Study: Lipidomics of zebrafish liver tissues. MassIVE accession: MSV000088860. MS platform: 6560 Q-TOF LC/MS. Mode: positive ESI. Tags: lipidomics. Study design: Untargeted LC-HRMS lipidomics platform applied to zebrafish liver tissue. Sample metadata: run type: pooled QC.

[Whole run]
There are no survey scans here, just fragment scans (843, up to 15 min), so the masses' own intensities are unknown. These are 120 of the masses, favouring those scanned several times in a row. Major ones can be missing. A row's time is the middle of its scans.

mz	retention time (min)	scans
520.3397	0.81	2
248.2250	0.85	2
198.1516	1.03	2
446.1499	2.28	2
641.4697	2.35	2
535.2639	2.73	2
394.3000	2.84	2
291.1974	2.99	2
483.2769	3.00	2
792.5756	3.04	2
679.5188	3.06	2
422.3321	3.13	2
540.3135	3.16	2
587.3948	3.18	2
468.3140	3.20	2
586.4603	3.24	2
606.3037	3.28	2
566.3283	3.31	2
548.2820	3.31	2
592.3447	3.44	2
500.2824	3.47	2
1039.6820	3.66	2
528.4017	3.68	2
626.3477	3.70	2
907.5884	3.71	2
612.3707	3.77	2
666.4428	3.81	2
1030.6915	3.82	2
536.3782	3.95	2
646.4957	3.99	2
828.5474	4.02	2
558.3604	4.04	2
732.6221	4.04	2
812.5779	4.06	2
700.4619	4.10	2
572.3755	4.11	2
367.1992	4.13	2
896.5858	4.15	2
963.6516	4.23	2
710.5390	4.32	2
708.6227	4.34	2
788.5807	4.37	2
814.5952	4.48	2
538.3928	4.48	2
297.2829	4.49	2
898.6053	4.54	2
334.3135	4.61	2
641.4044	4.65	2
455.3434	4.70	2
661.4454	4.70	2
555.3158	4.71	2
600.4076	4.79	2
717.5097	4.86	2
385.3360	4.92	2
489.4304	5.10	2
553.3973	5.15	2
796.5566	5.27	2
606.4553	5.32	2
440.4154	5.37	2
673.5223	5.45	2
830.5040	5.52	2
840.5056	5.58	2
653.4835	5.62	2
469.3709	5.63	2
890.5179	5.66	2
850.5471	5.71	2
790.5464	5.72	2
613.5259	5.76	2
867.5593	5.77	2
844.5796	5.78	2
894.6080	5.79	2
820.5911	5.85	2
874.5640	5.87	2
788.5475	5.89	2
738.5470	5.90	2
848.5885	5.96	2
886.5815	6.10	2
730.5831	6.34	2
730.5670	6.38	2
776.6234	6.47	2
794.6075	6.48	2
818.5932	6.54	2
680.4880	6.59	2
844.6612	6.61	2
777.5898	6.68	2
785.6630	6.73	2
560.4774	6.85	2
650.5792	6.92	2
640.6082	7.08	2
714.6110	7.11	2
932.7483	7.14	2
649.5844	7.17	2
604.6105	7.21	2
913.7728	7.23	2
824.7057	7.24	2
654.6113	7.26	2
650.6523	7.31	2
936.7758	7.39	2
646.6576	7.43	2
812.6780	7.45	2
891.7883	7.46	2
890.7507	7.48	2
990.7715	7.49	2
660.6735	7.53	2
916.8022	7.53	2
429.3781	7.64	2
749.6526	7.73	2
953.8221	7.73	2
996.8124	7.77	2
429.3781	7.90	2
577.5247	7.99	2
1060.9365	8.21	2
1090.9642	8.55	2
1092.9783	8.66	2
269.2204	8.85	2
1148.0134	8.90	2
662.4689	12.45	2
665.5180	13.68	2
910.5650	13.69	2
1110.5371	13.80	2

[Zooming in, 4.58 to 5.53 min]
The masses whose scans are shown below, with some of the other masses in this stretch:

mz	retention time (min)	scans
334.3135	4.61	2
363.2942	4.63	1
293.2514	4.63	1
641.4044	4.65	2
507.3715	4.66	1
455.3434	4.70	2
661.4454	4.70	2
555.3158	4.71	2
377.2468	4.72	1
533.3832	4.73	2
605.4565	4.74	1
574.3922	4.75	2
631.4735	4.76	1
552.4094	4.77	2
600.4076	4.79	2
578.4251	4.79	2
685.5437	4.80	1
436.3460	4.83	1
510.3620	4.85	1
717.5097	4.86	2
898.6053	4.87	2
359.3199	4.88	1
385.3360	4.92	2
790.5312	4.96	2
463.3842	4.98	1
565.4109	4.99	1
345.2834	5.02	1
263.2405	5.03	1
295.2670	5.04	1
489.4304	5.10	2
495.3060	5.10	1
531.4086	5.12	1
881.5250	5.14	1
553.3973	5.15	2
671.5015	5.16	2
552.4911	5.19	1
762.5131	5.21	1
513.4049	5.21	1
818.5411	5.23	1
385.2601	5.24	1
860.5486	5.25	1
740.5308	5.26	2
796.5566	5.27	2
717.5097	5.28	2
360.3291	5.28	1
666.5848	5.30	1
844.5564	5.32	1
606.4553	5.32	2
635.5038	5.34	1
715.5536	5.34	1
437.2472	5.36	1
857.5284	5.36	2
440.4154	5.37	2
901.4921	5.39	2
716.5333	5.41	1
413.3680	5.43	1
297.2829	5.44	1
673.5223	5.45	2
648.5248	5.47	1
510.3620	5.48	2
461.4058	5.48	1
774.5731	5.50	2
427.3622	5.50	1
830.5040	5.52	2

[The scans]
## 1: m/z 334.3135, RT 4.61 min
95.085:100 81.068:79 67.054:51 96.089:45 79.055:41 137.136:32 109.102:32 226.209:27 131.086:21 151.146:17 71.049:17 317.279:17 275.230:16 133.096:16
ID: Composition C22H40NO+; not identified further. Much of the strong signal is not assigned to this ion.

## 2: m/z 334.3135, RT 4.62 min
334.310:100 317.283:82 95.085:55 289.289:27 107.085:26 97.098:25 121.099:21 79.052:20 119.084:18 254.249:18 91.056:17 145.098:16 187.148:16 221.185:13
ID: Composition C22H40NO+; not identified further. Confidence 0.96.
Fragment ions:
- 95.085 C7H11+
- 107.085 C8H11+
- 254.249 C16H32NO+ (loss of C6H8)
- 289.289 C21H37+ (loss of CH3NO)
- 317.283 C22H37O+ (loss of NH3)
- 334.310 precursor

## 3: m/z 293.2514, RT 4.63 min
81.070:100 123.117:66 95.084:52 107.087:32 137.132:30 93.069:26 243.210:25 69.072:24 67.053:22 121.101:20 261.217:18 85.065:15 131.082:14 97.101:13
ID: Probably FA 18:3 methyl ester, C19H32O2, as [M+H]+. Confidence 0.70.
Fragment ions:
- 67.053 C5H7+
- 81.070 C6H9+
- 85.065 C5H9O+
- 93.069 C7H9+
- 95.084 C7H11+ (loss of C12H22O2)
- 97.101 C7H13+ (loss of C12H20O2)
- 121.101 C9H13+ (loss of C10H20O2)
- 123.117 C9H15+ (loss of C10H18O2)
- 137.132 C10H17+ (loss of C9H16O2)
- 243.210 C18H27+

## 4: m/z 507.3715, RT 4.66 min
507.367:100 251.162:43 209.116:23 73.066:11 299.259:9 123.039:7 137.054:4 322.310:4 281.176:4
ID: Ion formula probably C28H52NaO6+. A better scan would help confirm this. Confidence 0.63.
Fragment ions:
- 209.116 C12H17O3+
- 251.162 C13H24NaO3+
- 281.176 C16H25O4+
- 299.259 C18H35O3+
- 507.367 precursor

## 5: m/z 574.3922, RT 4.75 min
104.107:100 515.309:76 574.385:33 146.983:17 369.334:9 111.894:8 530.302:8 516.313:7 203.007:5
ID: A weak lead: LPC 20:0, C28H58NO7P, [M+Na]+. A better scan would help confirm this. Confidence 0.70.
Fragment ions:
- 104.107 C5H14NO+
- 146.983 C2H5NaO4P+
- 203.007 C5H9NaO5P+
- 369.334 C23H45O3+
- 515.309 C25H49NaO7P+ (loss of C3H9N)
- 574.385 precursor

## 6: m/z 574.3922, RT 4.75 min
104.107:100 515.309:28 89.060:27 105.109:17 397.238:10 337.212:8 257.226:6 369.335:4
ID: A weak lead: LPC 20:0, C28H58NO7P, [M+Na]+. A better scan would help confirm this. Confidence 0.69.
Fragment ions:
- 104.107 C5H14NO+
- 257.226 C19H29+
- 337.212 C16H34O5P+
- 369.335 C23H45O3+
- 515.309 C25H49NaO7P+ (loss of C3H9N)

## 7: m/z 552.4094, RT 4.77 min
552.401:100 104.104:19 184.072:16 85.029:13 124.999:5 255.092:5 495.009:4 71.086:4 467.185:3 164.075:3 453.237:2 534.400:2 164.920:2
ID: Elutes with scan 5, and together they fit one molecule, C28H58NO7P, as [M+Na]+ there and [M+H]+ here. That would make the ion C28H59NO7P+.

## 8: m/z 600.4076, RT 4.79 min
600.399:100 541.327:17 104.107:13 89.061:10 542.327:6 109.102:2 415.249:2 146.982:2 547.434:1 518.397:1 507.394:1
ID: Likely formula C30H60NO7P ([M+Na]+, ion C30H60NNaO7P+). Confidence 0.82. Likely class: Glycerophospholipids.
Fragment ions:
- 104.107 C5H14NO+
- 109.102 C8H13+
- 146.982 C2H5NaO4P+
- 507.394 C29H57NaO3P+ (loss of CH3NO4)
- 541.327 C27H51NaO7P+ (loss of C3H9N)
- 600.399 precursor

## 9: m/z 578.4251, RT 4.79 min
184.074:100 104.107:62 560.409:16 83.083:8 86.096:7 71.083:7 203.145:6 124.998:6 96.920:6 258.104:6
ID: Appears at about the same time as scan 8, and together they fit one molecule, C30H60NO7P, as [M+Na]+ there and [M+H]+ here. Lipid: LPC 22:1 (C30H60NO7P, [M+H]+).
Fragment ions:
- 86.096 C5H12N+
- 104.107 C5H14NO+
- 184.074 C5H15NO4P+
- 560.409 C30H59NO6P+ (loss of H2O)

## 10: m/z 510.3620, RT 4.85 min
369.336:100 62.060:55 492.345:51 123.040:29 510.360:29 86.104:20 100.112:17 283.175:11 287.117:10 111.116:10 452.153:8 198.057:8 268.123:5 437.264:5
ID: Fragments are those of a lysophosphatidylethanolamine. Mass fits LPE 20:0, C25H52NO7P, as [M+H]+. Branching and the place of the chain on the backbone are not determined.
Fragment ions:
- 62.060 C2H8NO+
- 100.112 C6H14N+
- 111.116 C8H15+
- 369.336 C23H45O3+ (loss of C2H8NO4P)
- 437.264 C21H42O7P+ (loss of C4H11N)
- 492.345 C25H51NO6P+ (loss of H2O)
- 510.360 precursor

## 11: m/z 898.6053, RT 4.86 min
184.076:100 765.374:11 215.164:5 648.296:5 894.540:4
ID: Probably PC 44:10;O, C52H84NO9P, as [M+H]+. Confidence 0.81.
Fragment ions:
- 184.076 C12H10NO+
- 215.164 C12H23O3+

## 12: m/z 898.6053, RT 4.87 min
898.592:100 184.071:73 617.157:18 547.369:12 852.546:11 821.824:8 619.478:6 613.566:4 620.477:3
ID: Ion formula probably C52H85NO9P+. A better scan would help confirm this.

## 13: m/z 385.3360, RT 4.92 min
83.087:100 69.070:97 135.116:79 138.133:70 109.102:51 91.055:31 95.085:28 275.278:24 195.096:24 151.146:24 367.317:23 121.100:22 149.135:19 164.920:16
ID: Ion formula probably C23H45O4+.

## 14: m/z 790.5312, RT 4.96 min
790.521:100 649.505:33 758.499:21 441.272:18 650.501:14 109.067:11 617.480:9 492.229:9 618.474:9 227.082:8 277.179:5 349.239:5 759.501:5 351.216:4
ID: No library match. No formula scored well. Neutral losses: CH4O to 758.499, C2H8NO4P to 649.505.

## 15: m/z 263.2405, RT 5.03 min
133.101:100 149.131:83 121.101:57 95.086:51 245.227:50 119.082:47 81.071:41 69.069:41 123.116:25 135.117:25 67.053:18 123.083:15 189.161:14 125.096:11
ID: Composition C18H31O+; not identified further. Confidence 0.98.
Fragment ions:
- 69.069 C5H9+ (loss of C13H22O)
- 81.071 C6H9+ (loss of C12H22O)
- 95.086 C7H11+ (loss of C11H20O)
- 121.101 C9H13+ (loss of C9H18O)
- 123.116 C9H15+ (loss of C9H16O)
- 125.096 C8H13O+ (loss of C10H18)
- 133.101 C10H13+ (loss of C8H18O)
- 135.117 C10H15+ (loss of C8H16O)
- 245.227 C18H29+ (loss of H2O)

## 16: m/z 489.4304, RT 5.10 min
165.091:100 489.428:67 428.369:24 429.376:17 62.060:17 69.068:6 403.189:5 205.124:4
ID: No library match. Ranked ion formulas (unconfirmed): C27H57N2O5+ 0.12. Fragments with one fitting formula: 62.060 C2H8NO+.

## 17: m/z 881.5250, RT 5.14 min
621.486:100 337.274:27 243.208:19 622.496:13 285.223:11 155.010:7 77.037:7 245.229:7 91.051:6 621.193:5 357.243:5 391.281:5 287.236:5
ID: [M+H]+ of PI 38:7, C47H77O13P. Confidence 0.91.
Fragment ions:
- 77.037 C6H5+
- 155.010 C3H8O5P+
- 287.236 C20H31O+
- 337.274 C21H37O3+
- 357.243 C23H33O3+

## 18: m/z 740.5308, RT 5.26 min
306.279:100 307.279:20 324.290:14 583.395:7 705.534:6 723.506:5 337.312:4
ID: [M+H]+ of C41H74NO8P; a weak lead is LNAPE 18:2/N-18:2, CCCCCC=CCC=CCCCCCCCC(=O)NCCOP(=O)(O)OCC(O)COC(=O)CCCCCCCC=CCC=CCCCCC or something close to it. Confidence 0.66.
Fragment ions:
- 306.279 C20H36NO+
- 324.290 C20H38NO2+
- 337.312 C22H41O2+

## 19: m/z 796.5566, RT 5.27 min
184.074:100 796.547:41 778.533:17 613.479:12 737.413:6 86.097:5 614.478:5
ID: Likely formula C44H78NO9P ([M+H]+, ion C44H79NO9P+). Confidence 0.87. Likely class: Glycerophospholipids.
Fragment ions:
- 86.097 C5H12N+
- 184.074 C5H15NO4P+
- 778.533 C44H77NO8P+ (loss of H2O)
- 796.547 precursor

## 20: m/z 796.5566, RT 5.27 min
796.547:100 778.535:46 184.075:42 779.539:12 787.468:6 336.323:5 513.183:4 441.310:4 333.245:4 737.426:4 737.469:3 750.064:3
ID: Probably PC 36:5;O, C44H78NO9P, as [M+H]+. Confidence 0.86.
Fragment ions:
- 184.075 C12H10NO+
- 441.310 C25H46O4P+
- 778.535 C44H77NO8P+ (loss of H2O)
- 796.547 precursor

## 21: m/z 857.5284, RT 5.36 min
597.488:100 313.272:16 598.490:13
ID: A weak lead: PI 36:5, C45H77O13P, [M+H]+. Confidence 0.65.
Fragment ions:
- 313.272 C19H37O3+

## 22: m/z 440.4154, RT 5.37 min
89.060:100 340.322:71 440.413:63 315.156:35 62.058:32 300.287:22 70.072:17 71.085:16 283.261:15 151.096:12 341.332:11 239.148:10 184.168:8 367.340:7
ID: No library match. No formula scored well. Fragments with one fitting formula: 89.060 C4H9O2+, 71.085 C5H11+. Commonly read as 89.060 (polyethylene glycol unit), though other structures fit.

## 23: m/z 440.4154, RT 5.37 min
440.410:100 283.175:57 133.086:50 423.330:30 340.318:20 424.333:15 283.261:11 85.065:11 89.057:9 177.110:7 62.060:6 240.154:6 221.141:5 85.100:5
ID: Ion formula probably C27H54NO3+. A better scan would help confirm this.

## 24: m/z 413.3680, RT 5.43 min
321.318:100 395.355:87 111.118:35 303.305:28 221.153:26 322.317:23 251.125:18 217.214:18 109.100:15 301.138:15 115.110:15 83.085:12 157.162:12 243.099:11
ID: Composition C25H49O4+; not identified further. A better scan would help confirm this.

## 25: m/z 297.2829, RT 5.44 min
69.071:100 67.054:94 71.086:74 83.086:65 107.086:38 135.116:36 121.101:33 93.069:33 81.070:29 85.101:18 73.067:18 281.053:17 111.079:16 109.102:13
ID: Probably FA 18:1 methyl ester, C19H36O2, as [M+H]+. Confidence 0.77.
Fragment ions:
- 67.054 C5H7+
- 69.071 C5H9+
- 71.086 C5H11+
- 81.070 C6H9+
- 83.086 C6H11+
- 85.101 C6H13+
- 93.069 C7H9+
- 107.086 C8H11+
- 111.079 C7H11O+ (loss of C12H26O)
- 121.101 C9H13+
- 135.116 C10H15+

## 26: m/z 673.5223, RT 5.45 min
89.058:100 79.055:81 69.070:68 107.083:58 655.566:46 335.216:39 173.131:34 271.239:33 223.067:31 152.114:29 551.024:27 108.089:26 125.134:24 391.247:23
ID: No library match. No formula scored well. Fragments with one fitting formula: 79.055 C6H7+, 69.070 C5H9+.

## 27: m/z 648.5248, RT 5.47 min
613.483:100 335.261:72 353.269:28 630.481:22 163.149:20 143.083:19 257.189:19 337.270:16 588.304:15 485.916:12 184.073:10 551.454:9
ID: Ion formula probably C39H70NO6+. Confidence 0.83.
Fragment ions:
- 257.189 C18H25O+
- 335.261 C24H33N+•
- 353.269 C21H37O4+
- 613.483 C39H65O5+ (loss of H2O + NH3)
- 630.481 C39H66O6+•

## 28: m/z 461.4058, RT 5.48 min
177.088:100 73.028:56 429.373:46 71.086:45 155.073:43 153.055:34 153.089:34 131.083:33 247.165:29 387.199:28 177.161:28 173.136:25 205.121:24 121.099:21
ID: Ion formula probably C30H53O3+. A better scan would help confirm this. Much of the strong signal is not assigned to this ion.

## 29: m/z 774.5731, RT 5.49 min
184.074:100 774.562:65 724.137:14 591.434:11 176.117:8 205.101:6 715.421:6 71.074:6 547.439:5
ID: Probably PC 34:2;O, C42H80NO9P, as [M+H]+. Confidence 0.74.
Fragment ions:
- 184.074 C5H15NO4P+
- 205.101 C16H13+
- 547.439 C34H59O5+
- 774.562 precursor

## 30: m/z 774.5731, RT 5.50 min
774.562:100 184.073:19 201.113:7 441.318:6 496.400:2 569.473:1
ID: A weak lead: PC 34:2;O, C42H80NO9P, [M+H]+. Confidence 0.67.
Fragment ions:
- 184.073 C5H15NO4P+
- 201.113 C13H15NO+•
- 441.318 C25H45O6+
- 496.400 C29H54NO5+
- 774.562 precursor

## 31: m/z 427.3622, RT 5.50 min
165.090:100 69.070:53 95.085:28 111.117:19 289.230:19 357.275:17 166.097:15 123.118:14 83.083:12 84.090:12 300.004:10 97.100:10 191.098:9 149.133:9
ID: Likely formula C29H46O2 ([M+H]+, ion C29H47O2+). Confidence 0.77. Likely class: Prenol lipids.
Fragment ions:
- 69.070 C5H9+
- 95.085 C7H11+
- 97.100 C7H13+
- 111.117 C8H15+
- 123.118 C9H15+
- 149.133 C11H17+
- 165.090 C10H13O2+
Possible structures for C29H46O2 [M+H]+ (probability):
- CC(C)=CCCC(C)=CCCC(C)CCCC1(C)CCc2c(C)c(O)c(C)c(C)c2O1, p=0.35
- C=CC(C(C)CCC=C(C)CCCC(C)C)C1(C)CCc2c(C)c(O)c(C)c(C)c2O1, p=0.05
- Cc1c(C)c2c(c(C)c1O)CCC(C)(CCCC(C)CC=CC(C)C=CCC(C)C)O2, p=0.04
- something else, p=0.56

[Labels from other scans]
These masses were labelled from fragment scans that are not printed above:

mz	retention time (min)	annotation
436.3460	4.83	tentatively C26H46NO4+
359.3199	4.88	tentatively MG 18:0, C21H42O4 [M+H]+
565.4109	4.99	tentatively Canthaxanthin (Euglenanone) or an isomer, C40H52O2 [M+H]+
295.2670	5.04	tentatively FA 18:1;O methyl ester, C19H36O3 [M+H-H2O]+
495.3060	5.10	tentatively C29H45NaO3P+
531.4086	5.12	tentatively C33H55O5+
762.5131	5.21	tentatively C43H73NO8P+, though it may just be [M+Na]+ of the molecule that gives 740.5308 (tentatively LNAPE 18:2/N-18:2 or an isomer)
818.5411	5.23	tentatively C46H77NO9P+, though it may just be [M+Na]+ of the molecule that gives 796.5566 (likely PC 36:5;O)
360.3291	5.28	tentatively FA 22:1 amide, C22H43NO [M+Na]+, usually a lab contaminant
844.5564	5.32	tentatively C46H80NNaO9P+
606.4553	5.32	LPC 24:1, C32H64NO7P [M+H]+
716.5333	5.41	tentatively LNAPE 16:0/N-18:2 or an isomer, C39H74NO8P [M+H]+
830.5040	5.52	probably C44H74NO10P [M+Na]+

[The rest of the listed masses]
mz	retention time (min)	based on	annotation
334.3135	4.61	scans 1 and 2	probably C22H40NO+ (the spectrum may be mixed)
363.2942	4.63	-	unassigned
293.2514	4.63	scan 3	likely FA 18:3 methyl ester, C19H32O2 [M+H]+
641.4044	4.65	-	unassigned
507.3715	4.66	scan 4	tentatively C28H52NaO6+
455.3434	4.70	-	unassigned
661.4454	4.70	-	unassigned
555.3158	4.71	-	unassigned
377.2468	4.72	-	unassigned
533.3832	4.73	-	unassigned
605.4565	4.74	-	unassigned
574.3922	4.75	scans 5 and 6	tentatively LPC 20:0, C28H58NO7P [M+Na]+
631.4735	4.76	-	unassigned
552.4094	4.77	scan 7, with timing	probably [M+H]+ of the molecule that gives 574.3922 (tentatively LPC 20:0)
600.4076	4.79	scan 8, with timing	probably [M+Na]+ of the molecule that gives 578.4251 (LPC 22:1)
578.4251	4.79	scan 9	LPC 22:1, C30H60NO7P [M+H]+
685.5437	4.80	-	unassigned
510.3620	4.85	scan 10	LPE 20:0, C25H52NO7P [M+H]+
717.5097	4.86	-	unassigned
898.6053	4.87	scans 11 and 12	likely PC 44:10;O, C52H84NO9P [M+H]+
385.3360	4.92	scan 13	tentatively C23H45O4+
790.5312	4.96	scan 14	unassigned
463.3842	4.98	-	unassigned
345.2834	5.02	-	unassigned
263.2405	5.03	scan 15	C18H31O+
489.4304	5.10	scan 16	unassigned
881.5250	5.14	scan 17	PI 38:7, C47H77O13P [M+H]+
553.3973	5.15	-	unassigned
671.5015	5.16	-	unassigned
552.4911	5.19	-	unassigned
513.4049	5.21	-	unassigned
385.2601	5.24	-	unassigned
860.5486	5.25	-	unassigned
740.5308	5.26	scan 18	tentatively LNAPE 18:2/N-18:2 or an isomer, C41H74NO8P [M+H]+
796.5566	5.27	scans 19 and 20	likely PC 36:5;O, C44H78NO9P [M+H]+
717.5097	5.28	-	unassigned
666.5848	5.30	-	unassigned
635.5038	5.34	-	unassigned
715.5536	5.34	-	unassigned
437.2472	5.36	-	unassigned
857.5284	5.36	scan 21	tentatively PI 36:5, C45H77O13P [M+H]+
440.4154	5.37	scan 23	tentatively C27H54NO3+
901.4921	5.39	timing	probably [M+2Na-H]+ of the molecule that gives 857.5284 (tentatively PI 36:5)
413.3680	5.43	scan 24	probably C25H49O4+
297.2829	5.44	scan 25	likely FA 18:1 methyl ester, C19H36O2 [M+H]+
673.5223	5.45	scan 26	unassigned
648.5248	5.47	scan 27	tentatively C39H70NO6+
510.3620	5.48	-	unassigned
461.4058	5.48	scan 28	tentatively C30H53O3+ (the spectrum may be mixed)
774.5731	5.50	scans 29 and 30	likely PC 34:2;O, C42H80NO9P [M+H]+
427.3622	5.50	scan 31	probably C29H46O2 [M+H]+

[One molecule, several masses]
- At 4.75 min, 2 masses probably come from one molecule, tentatively LPC 20:0 (C28H58NO7P): 574.3922 [M+Na]+ and 552.4094 [M+H]+.
- At 4.79 min, 2 masses probably come from one molecule, LPC 22:1 (C30H60NO7P): 578.4251 [M+H]+ and 600.4076 [M+Na]+.
- At 5.36 min, 2 masses probably come from one molecule, tentatively PI 36:5 (C45H77O13P): 857.5284 [M+H]+ and 901.4921 [M+2Na-H]+.